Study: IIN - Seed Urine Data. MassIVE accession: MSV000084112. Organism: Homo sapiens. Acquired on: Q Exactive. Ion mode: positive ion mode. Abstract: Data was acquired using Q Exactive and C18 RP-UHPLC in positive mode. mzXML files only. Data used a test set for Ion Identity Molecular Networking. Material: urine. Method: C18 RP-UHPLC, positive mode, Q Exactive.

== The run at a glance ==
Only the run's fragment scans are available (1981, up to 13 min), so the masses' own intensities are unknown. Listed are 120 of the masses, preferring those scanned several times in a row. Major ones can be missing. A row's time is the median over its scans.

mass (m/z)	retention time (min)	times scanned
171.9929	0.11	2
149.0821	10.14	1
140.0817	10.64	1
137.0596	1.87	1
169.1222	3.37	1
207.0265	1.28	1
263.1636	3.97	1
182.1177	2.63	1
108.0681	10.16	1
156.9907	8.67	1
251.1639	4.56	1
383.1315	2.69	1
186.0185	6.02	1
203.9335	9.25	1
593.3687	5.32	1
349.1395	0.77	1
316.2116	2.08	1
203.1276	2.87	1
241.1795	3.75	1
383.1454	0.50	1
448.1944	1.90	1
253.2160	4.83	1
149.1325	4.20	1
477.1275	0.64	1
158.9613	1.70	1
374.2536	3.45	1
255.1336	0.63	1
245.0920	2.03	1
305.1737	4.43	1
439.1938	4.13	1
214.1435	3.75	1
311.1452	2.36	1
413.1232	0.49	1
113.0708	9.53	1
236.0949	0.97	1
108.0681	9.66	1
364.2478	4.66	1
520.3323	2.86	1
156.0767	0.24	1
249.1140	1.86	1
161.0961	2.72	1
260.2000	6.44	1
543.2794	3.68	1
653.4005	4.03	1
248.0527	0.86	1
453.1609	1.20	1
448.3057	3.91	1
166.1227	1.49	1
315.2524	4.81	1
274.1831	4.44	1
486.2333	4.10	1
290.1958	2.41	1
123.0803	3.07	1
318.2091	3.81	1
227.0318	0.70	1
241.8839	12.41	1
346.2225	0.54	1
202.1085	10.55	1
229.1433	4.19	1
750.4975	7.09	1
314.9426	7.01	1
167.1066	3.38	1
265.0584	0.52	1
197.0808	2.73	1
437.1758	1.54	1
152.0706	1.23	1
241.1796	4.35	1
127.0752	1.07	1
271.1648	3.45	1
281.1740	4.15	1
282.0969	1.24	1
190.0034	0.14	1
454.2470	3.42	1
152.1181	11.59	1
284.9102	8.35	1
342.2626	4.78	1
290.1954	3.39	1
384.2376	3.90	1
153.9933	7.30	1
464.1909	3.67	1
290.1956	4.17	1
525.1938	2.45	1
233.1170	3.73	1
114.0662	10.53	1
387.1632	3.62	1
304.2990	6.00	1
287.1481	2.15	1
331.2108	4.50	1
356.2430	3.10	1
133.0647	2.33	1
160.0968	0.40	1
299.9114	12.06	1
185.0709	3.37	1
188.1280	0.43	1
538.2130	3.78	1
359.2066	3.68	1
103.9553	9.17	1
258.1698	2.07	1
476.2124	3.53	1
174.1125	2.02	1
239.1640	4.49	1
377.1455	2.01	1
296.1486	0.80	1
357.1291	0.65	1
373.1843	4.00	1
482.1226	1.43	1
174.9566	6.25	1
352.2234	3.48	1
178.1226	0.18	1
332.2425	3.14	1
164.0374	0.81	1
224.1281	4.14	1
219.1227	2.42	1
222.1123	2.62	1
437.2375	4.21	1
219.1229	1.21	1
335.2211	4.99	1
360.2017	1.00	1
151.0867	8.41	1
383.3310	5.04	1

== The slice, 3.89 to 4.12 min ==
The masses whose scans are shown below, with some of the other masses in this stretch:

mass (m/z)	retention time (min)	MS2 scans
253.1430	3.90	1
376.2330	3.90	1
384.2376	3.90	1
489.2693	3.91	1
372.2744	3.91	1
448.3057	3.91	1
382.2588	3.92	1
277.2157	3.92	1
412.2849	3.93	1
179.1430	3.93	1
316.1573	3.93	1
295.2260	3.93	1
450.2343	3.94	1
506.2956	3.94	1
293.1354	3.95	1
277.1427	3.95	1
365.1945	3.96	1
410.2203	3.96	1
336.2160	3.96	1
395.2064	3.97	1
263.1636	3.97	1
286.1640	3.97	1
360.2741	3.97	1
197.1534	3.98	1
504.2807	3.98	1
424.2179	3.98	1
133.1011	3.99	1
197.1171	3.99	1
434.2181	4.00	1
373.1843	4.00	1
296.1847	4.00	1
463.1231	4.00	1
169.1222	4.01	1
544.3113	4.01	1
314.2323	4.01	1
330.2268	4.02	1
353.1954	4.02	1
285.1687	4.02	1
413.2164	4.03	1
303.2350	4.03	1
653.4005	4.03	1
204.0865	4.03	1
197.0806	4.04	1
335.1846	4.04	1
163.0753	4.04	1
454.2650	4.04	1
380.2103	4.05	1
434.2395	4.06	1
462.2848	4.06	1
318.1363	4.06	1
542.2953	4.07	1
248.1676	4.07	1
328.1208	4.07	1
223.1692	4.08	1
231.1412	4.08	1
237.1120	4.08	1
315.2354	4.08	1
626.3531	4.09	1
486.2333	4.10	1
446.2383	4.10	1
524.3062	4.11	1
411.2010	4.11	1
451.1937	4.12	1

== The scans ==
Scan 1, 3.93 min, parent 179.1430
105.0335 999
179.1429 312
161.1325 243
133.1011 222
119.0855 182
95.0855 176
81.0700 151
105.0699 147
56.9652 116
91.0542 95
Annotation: The ion is C12H19O+. Estimated probability 1.00.
Peaks: 81.0700 C6H9+ (C6H10O lost) | 91.0542 C7H7+ (C5H12O lost) | 95.0855 C7H11+ (C5H8O lost) | 105.0699 C8H9+ (C4H10O lost) | 119.0855 C9H11+ (C3H8O lost) | 133.1011 C10H13+ (C2H6O lost) | 161.1325 C12H17+ (H2O lost) | 179.1429 precursor

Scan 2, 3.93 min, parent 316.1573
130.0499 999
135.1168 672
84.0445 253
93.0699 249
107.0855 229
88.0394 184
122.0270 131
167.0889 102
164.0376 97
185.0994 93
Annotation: Tentative composition C15H26NO4S+. This spectrum alone may not be enough to confirm it. Estimated probability 0.52.
Peaks: 84.0445 C4H6NO+ | 88.0394 C3H6NO2+ | 93.0699 C7H9+ | 107.0855 C8H11+ | 122.0270 C3H8NO2S+ | 130.0499 C5H8NO3+ | 135.1168 C10H15+ | 164.0376 C5H10NO3S+ | 167.0889 C10H15S+ | 185.0994 C10H17OS+

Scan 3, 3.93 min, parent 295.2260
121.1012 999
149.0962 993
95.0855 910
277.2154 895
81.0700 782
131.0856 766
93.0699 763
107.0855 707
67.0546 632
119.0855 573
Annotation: The ion is C18H31O3+. Estimated probability 0.99.
Peaks: 67.0546 C5H7+ | 81.0700 C6H9+ | 93.0699 C7H9+ | 95.0855 C7H11+ | 107.0855 C8H11+ | 119.0855 C9H11+ | 121.1012 C9H13+ | 131.0856 C10H11+ | 149.0962 C10H13O+ | 277.2154 C18H29O2+ (H2O lost)

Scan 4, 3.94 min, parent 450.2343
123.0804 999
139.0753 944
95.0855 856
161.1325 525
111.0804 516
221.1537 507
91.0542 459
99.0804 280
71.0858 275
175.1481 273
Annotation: Ion C20H36NO10+, likely [M+NH4]+ of C20H32O10; structure open. Estimated probability 0.80.
Peaks: 71.0858 C5H11+ | 91.0542 C7H7+ | 95.0855 C7H11+ | 99.0804 C6H11O+ | 111.0804 C7H11O+ | 123.0804 C8H11O+ | 139.0753 C8H11O2+ | 161.1325 C12H17+ | 175.1481 C13H19+ | 221.1537 C14H21O2+

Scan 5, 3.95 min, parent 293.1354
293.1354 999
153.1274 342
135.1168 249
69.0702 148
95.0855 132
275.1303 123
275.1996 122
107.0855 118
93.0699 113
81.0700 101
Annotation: Tentative composition C14H22NaO5+. This ion alone may not settle the call. Estimated probability 0.84.
Peaks: 69.0702 C5H9+ | 81.0700 C6H9+ | 93.0699 C7H9+ | 95.0855 C7H11+ | 107.0855 C8H11+ | 135.1168 C10H15+ | 153.1274 C10H17O+ | 293.1354 precursor

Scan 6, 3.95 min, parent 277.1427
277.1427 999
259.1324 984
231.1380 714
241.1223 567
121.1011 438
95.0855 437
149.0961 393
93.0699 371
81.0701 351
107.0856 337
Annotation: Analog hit: 12,15-dihydroxy-7-methyl-8-oxabicyclo[11.3.0]hexadeca-2,10-dien-9-one | CC1CCCC=CC2CC(O)CC2C(O)C=CC(=O)O1 | [M+H-H2O]+ | delta +13.9793 | +O -H2. Ion formula C16H21O4+. The link is tentative.
Peaks: 81.0701 C6H9+ | 93.0699 C7H9+ | 95.0855 C7H11+ | 107.0856 C8H11+ | 121.1011 C9H13+ | 149.0961 C10H13O+ | 231.1380 C15H19O2+ (CH2O2 lost) | 241.1223 C16H17O2+ (2 H2O lost) | 259.1324 C16H19O3+ (H2O lost) | 277.1427 precursor

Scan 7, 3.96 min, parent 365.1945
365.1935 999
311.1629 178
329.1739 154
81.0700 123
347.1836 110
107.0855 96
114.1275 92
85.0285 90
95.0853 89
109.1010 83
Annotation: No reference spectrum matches. No confident formula. Mass differences fit H2O to 347.1836, 2 H2O to 329.1739, 3 H2O to 311.1629. Small ions: 114.1275 C7H16N+, 109.1010 C8H13+, 107.0855 C8H11+, 95.0853 C7H11+, 85.0285 C4H5O2+, 81.0700 C6H9+.

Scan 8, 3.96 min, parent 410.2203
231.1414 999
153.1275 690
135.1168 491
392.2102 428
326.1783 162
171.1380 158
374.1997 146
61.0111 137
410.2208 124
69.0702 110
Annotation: Ion C18H36NO7S+, likely [M+H]+ of C18H35NO7S; structure open. Estimated probability 0.77.
Peaks: 61.0111 C2H5S+ | 69.0702 C5H9+ | 135.1168 C10H15+ | 153.1275 C10H17O+ | 171.1380 C10H19O2+ | 231.1414 C12H23O2S+ | 326.1783 C17H28NO3S+ | 374.1997 C18H32NO5S+ (2 H2O lost) | 392.2102 C18H34NO6S+ (H2O lost) | 410.2208 precursor

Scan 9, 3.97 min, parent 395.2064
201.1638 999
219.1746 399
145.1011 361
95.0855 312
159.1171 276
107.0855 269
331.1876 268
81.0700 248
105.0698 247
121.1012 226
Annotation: Tentative composition C21H31O7+. Estimated probability 0.81.
Peaks: 81.0700 C6H9+ | 95.0855 C7H11+ | 105.0698 C8H9+ | 107.0855 C8H11+ | 121.1012 C9H13+ | 145.1011 C11H13+ | 159.1171 C12H15+ | 201.1638 C15H21+ | 219.1746 C15H23O+

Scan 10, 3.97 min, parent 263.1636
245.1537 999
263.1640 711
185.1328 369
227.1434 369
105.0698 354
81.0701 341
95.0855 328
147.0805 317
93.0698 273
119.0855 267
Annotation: The ion is C16H23O3+. Estimated probability 1.00.
Peaks: 81.0701 C6H9+ | 93.0698 C7H9+ | 95.0855 C7H11+ | 105.0698 C8H9+ | 119.0855 C9H11+ | 147.0805 C10H11O+ | 185.1328 C14H17+ (C2H6O3 lost) | 227.1434 C16H19O+ (2 H2O lost) | 245.1537 C16H21O2+ (H2O lost) | 263.1640 precursor

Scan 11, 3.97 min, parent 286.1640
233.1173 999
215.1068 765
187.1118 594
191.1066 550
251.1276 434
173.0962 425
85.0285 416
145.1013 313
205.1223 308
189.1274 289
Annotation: Ion C14H24NO5+, likely [M+NH4]+ of C14H20O5; structure open. Estimated probability 0.96.
Peaks: 85.0285 C4H5O2+ | 145.1013 C11H13+ | 173.0962 C12H13O+ | 187.1118 C13H15O+ | 189.1274 C13H17O+ | 191.1066 C12H15O2+ | 205.1223 C13H17O2+ | 215.1068 C14H15O2+ | 233.1173 C14H17O3+ (2 H2O + NH3 lost) | 251.1276 C14H19O4+ (H2O + NH3 lost)

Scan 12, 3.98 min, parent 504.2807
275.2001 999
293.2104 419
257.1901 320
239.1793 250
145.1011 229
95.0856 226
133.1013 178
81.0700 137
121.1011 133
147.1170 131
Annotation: Ion C24H42NO10+, likely [M+NH4]+ of C24H38O10; structure open. Estimated probability 0.98.
Peaks: 81.0700 C6H9+ | 95.0856 C7H11+ | 121.1011 C9H13+ | 133.1013 C10H13+ | 145.1011 C11H13+ | 147.1170 C11H15+ | 239.1793 C18H23+ | 257.1901 C18H25O+ | 275.2001 C18H27O2+ | 293.2104 C18H29O3+

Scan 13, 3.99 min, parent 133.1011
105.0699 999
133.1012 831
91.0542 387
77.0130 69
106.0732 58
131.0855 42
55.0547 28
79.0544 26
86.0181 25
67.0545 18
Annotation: The ion is C10H13+. Estimated probability 1.00.
Peaks: 91.0542 C7H7+ (C3H6 lost) | 105.0699 C8H9+ (C2H4 lost) | 133.1012 precursor

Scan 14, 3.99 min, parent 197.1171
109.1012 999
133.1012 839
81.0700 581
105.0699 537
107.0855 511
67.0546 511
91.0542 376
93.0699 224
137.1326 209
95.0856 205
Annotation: The ion is C11H17O3+. Estimated probability 1.00.
Peaks: 67.0546 C5H7+ | 81.0700 C6H9+ | 91.0542 C7H7+ | 93.0699 C7H9+ | 95.0856 C7H11+ | 105.0699 C8H9+ (C3H8O3 lost) | 107.0855 C8H11+ (C3H6O3 lost) | 109.1012 C8H13+ (C3H4O3 lost) | 133.1012 C10H13+ (CH2O2 + H2O lost)

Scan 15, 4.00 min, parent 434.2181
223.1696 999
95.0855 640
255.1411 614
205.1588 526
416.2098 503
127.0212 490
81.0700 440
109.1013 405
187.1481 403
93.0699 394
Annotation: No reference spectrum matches. No confident formula. Small ions: 109.1013 C8H13+, 95.0855 C7H11+, 93.0699 C7H9+, 81.0700 C6H9+.

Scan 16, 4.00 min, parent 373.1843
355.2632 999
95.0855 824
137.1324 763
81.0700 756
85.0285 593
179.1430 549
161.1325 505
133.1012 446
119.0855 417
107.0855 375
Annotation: Tentative composition C18H29O8+. Estimated probability 0.62.
Peaks: 81.0700 C6H9+ | 85.0285 C4H5O2+ | 95.0855 C7H11+ | 107.0855 C8H11+ | 119.0855 C9H11+ | 133.1012 C10H13+ | 137.1324 C10H17+ | 161.1325 C12H17+ | 179.1430 C12H19O+

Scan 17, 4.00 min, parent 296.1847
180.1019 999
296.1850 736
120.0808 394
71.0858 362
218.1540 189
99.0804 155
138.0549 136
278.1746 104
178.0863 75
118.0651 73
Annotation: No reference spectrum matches. Formula candidates: C16H26NO4+ 0.90. Under C16H26NO4+: assigned product ions: 278.1746 C16H24NO3+, 218.1540 C14H20NO+, 180.1019 C10H14NO2+, 178.0863 C10H12NO2+, 138.0549 C7H8NO2+, 120.0808 C8H10N+, 118.0651 C8H8N+, 99.0804 C6H11O+, 71.0858 C5H11+. Mass differences fit H2O to 278.1746.

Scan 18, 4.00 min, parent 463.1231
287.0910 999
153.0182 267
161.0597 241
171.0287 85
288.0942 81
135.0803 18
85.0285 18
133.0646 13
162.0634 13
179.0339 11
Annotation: The ion is C22H23O11+. Estimated probability 1.00.
Peaks: 153.0182 C7H5O4+ | 161.0597 C10H9O2+ | 171.0287 C7H7O5+ | 287.0910 C16H15O5+

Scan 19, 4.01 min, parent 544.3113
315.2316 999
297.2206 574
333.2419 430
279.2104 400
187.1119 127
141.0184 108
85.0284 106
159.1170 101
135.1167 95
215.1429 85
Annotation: Ion C27H46NO10+, likely [M+NH4]+ of C27H42O10; structure open. Estimated probability 0.94. Likely class: Steroids and steroid derivatives.
Peaks: 85.0284 C4H5O2+ | 135.1167 C10H15+ | 141.0184 C6H5O4+ | 159.1170 C12H15+ | 187.1119 C13H15O+ | 215.1429 C15H19O+ | 279.2104 C21H27+ | 297.2206 C21H29O+ | 315.2316 C21H31O2+ | 333.2419 C21H33O3+

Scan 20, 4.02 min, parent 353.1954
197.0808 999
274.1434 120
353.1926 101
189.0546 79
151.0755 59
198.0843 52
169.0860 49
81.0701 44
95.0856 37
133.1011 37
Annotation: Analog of 5'-Carboxy-alpha-chromanol (Cc1c(C)c2c(c(C)c1O)CCC(C)(CCCC(C)C(=O)O)O2); mass difference +31.9898, +O2. Formula C19H28O6, [M+H]+. Treat the relationship as a lead only.
Peaks: 81.0701 C6H9+ | 95.0856 C7H11+ | 133.1011 C10H13+ | 151.0755 C9H11O2+ | 169.0860 C9H13O3+ | 197.0808 C10H13O4+ | 353.1926 precursor

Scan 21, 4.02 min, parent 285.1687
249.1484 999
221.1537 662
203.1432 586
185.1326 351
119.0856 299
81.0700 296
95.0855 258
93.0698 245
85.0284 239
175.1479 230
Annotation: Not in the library, but it fragments like a known compound (O=C(O)CCCCCCCCCCC(=O)CCCCC(=O)O) offset by -30.0470 = -C2H6. Ion C15H25O5+, neutral C15H24O5. The link is tentative.
Peaks: 81.0700 C6H9+ | 93.0698 C7H9+ | 95.0855 C7H11+ | 119.0856 C9H11+ | 185.1326 C14H17+ | 203.1432 C14H19O+ | 221.1537 C14H21O2+ (CH2O2 + H2O lost) | 249.1484 C15H21O3+ (2 H2O lost)

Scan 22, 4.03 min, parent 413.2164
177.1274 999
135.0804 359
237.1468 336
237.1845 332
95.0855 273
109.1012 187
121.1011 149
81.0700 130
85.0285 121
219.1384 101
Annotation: Ion C21H33O8+, likely [M+H]+ of C21H32O8; structure open. Estimated probability 0.79.
Peaks: 81.0700 C6H9+ | 85.0285 C4H5O2+ | 95.0855 C7H11+ | 109.1012 C8H13+ | 121.1011 C9H13+ | 135.0804 C9H11O+ | 177.1274 C12H17O+ | 219.1384 C14H19O2+ | 237.1845 C15H25O2+

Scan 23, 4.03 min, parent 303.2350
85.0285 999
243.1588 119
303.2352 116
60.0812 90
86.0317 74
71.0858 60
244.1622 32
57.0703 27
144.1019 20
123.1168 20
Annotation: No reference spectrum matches. Formula candidates: C17H35O2S+ 0.30. Small ions: 85.0285 C4H5O2+, 71.0858 C5H11+, 60.0812 C3H10N+. Possible markers: 85.0285 (the acylcarnitine marker).

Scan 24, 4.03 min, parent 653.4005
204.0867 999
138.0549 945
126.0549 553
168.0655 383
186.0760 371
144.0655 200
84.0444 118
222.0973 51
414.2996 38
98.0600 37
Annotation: Tentatively CC(=O)NC1C(OC2CCC3(C)C(C2)CC(O)C2C3CCC3(C)C(C(C)CCC(=O)NCC(=O)O)CCC23)OC(CO)C(O)C1O or a related isomer (C34H56N2O10, [M+H]+). Estimated probability 0.51.
Peaks: 84.0444 C4H6NO+ | 126.0549 C6H8NO2+ | 138.0549 C7H8NO2+ | 144.0655 C6H10NO3+ | 168.0655 C8H10NO3+ | 186.0760 C8H12NO4+ | 204.0867 C8H14NO5+ | 222.0973 C8H16NO6+

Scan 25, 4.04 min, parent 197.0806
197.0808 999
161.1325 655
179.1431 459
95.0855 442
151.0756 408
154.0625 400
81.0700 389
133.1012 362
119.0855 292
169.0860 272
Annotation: The ion is C10H13O4+. May be an in-source fragment. Estimated probability 1.00.
Peaks: 81.0700 C6H9+ | 95.0855 C7H11+ | 119.0855 C9H11+ (CH2O4 lost) | 151.0756 C9H11O2+ (CH2O2 lost) | 154.0625 C8H10O3+• | 169.0860 C9H13O3+ (CO lost) | 197.0808 precursor

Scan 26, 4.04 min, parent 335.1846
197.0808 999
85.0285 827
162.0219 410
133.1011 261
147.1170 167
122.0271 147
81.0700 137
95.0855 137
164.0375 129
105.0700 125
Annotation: Ion C19H27O5+, likely [M+H]+ of C19H26O5; structure open. Estimated probability 0.81.
Peaks: 81.0700 C6H9+ | 85.0285 C4H5O2+ | 95.0855 C7H11+ | 105.0700 C8H9+ | 133.1011 C10H13+ | 147.1170 C11H15+ | 197.0808 C10H13O4+
Chance of each structure for C19H26O5 [M+H]+: COc1c(O)c(C)c(CC=C(C)CCC=C(C)C=O)c(O)c1OC (in silico) (15%) | something else (85%)

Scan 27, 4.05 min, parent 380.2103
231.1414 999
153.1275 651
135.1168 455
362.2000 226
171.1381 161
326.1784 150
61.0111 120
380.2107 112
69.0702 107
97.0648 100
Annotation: Tentative composition C17H34NO6S+. Estimated probability 0.58.
Peaks: 61.0111 C2H5S+ | 69.0702 C5H9+ | 97.0648 C6H9O+ | 135.1168 C10H15+ | 153.1275 C10H17O+ | 171.1381 C10H19O2+ | 231.1414 C12H23O2S+ | 326.1784 C17H28NO3S+ (3 H2O lost) | 362.2000 C17H32NO5S+ (H2O lost) | 380.2107 precursor

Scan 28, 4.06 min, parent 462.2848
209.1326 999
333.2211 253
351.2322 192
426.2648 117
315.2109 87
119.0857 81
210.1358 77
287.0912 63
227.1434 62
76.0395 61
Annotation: Ion C26H40NO6+, likely [M+H]+ of C26H39NO6; structure open. Estimated probability 0.79.
Peaks: 76.0395 C2H6NO2+ | 119.0857 C9H11+ | 209.1326 C16H17+ | 227.1434 C16H19O+ | 315.2109 C24H27+ | 333.2211 C24H29O+ | 351.2322 C24H31O2+ | 426.2648 C26H36NO4+ (2 H2O lost)
Chance of each structure for C26H39NO6 [M+H]+: CC(CCC(=O)NCC(=O)O)C1CCC2C3C(O)CC4=CC(=O)CCC4(C)C3CC(O)C12C (in silico) (10%) | something else (90%)

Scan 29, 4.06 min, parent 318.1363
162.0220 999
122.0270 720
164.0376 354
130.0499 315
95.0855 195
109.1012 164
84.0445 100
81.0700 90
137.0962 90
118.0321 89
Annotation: Tentative composition C14H24NO5S+. Estimated probability 0.53.
Peaks: 81.0700 C6H9+ | 84.0445 C4H6NO+ | 95.0855 C7H11+ | 109.1012 C8H13+ | 118.0321 C4H8NOS+ | 122.0270 C3H8NO2S+ | 130.0499 C5H8NO3+ | 137.0962 C9H13O+ | 162.0220 C5H8NO3S+ | 164.0376 C5H10NO3S+

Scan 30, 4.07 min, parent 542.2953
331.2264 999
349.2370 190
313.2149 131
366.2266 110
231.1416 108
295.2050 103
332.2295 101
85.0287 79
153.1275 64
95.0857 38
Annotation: Ion C27H44NO10+, likely [M+NH4]+ of C27H40O10; structure open. Estimated probability 0.89.
Peaks: 85.0287 C4H5O2+ | 153.1275 C10H17O+ | 295.2050 C21H27O+ | 313.2149 C21H29O2+ | 331.2264 C21H31O3+ | 349.2370 C21H33O4+ | 366.2266 C20H32NO5+
Chance of each structure for C27H40O10 [M+NH4]+: CC12CC(=O)C3C(CCC4CC(O)CCC43C)C1CCC2C(=O)COC1OC(C(=O)O)C(O)C(O)C1O (7%) | CC12CC(=O)C3C(CCC4CC(OC5OC(C(=O)O)C(O)C(O)C5O)CCC43C)C1CCC2C(=O)CO (6%) | something else (87%)

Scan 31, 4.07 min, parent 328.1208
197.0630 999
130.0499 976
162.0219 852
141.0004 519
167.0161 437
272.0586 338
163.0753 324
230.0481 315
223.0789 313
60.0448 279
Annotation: Ion C15H22NO5S+, likely [M+H]+ of C15H21NO5S; structure open. Estimated probability 0.98.
Peaks: 60.0448 C2H6NO+ | 130.0499 C5H8NO3+ | 141.0004 C6H5O2S+ | 162.0219 C5H8NO3S+ | 163.0753 C10H11O2+ | 167.0161 C8H7O2S+ | 197.0630 C10H13O2S+ | 223.0789 C12H15O2S+ | 230.0481 C9H12NO4S+ (C6H10O lost) | 272.0586 C11H14NO5S+ (C4H8 lost)
Chance of each structure for C15H21NO5S [M+H]+: CC(=O)NC(CSc1cc(O)c(C(C)(C)C)cc1O)C(=O)O (in silico) (9%) | CC(=O)NC(CSc1c(O)ccc(O)c1C(C)(C)C)C(=O)O (in silico) (3%) | something else (88%)

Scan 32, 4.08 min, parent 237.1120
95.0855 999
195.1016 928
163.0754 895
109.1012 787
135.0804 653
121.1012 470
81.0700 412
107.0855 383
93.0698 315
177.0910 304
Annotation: The ion is C13H17O4+. Estimated probability 0.99.
Peaks: 81.0700 C6H9+ | 93.0698 C7H9+ | 95.0855 C7H11+ | 107.0855 C8H11+ | 109.1012 C8H13+ | 121.1012 C9H13+ | 135.0804 C9H11O+ | 163.0754 C10H11O2+ (C3H6O2 lost) | 177.0910 C11H13O2+ (C2H4O2 lost) | 195.1016 C11H15O3+ (C2H2O lost)

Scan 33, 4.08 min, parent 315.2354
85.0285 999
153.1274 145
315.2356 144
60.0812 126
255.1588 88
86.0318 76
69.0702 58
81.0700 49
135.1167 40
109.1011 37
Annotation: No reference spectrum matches. No confident formula. Small ions: 153.1274 C10H17O+, 85.0285 C4H5O2+, 69.0702 C5H9+, 60.0812 C3H10N+. Possible markers: 85.0285 (the acylcarnitine marker).

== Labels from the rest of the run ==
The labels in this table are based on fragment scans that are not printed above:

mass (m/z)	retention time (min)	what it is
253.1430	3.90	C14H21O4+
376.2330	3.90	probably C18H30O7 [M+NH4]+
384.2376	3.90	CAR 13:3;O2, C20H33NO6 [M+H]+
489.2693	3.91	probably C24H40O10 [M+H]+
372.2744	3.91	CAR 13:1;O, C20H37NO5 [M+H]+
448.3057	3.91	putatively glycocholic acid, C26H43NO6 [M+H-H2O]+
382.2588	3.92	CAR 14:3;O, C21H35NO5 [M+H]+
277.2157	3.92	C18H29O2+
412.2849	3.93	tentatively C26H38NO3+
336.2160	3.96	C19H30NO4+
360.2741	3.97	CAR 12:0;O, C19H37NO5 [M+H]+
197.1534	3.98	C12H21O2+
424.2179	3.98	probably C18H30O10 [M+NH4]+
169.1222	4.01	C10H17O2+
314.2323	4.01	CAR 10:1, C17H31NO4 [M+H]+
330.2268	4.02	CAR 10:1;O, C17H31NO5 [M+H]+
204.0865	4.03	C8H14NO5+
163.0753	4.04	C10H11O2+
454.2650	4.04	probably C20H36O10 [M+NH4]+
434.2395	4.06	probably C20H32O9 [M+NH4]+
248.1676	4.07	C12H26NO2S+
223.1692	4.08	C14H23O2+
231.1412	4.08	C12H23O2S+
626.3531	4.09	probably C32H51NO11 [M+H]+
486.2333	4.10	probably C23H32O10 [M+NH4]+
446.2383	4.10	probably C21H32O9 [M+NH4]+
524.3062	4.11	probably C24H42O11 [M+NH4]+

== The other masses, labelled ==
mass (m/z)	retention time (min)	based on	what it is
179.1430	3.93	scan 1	C12H19O+
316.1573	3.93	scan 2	tentatively C15H26NO4S+
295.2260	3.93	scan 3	C18H31O3+
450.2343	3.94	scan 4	probably C20H32O10 [M+NH4]+
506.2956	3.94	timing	probably [M+NH4]+ of the molecule that gives 489.2693 (C24H40O10)
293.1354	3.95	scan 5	tentatively C14H22NaO5+
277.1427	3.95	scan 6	C16H21O4+
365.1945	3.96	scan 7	not assigned
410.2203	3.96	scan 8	probably C18H35NO7S [M+H]+
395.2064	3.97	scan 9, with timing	probably [M+H-H2O]+ of the molecule that gives 413.2164 (C21H32O8)
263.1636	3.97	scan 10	C16H23O3+
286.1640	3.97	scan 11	probably C14H20O5 [M+NH4]+
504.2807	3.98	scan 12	probably C24H38O10 [M+NH4]+
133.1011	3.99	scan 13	C10H13+
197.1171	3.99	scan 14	C11H17O3+
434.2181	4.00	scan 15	not assigned
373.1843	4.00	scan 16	tentatively C18H29O8+
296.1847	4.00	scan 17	not assigned
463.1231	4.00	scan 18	C22H23O11+
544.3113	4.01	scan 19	probably C27H42O10 [M+NH4]+
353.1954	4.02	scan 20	probably C19H28O6 [M+H]+
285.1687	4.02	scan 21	C15H25O5+
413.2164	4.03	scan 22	probably C21H32O8 [M+H]+
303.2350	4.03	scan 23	not assigned
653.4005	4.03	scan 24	tentatively CC(=O)NC1C(OC2CCC3(C)C(C2)CC(O)C2C3CCC3(C)C(C(C)CCC(=O)NCC(=O)O)CCC23)OC(CO)C(O)C1O or an isomer, C34H56N2O10 [M+H]+
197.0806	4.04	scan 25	C10H13O4+
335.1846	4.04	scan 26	probably C19H26O5 [M+H]+
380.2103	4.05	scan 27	tentatively C17H34NO6S+
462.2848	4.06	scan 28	probably C26H39NO6 [M+H]+
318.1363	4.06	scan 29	tentatively C14H24NO5S+
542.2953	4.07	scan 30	probably C27H40O10 [M+NH4]+
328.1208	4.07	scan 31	probably C15H21NO5S [M+H]+
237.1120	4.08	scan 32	C13H17O4+
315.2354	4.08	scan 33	not assigned
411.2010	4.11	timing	probably [M+H-H2O]+ of the molecule that gives 446.2383 (C21H32O9)
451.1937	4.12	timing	probably [M+Na]+ of the molecule that gives 446.2383 (C21H32O9)

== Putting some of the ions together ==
- At 3.91 min, 2 masses probably come from one molecule, C24H40O10: 489.2693 [M+H]+ and 506.2956 [M+NH4]+.
- At 4.03 min, 2 masses probably come from one molecule, C21H32O8: 413.2164 [M+H]+ and 395.2064 [M+H-H2O]+.
- At 4.10 min, 3 masses probably come from one molecule, C21H32O9: 446.2383 [M+NH4]+, 451.1937 [M+Na]+ and 411.2010 [M+H-H2O]+.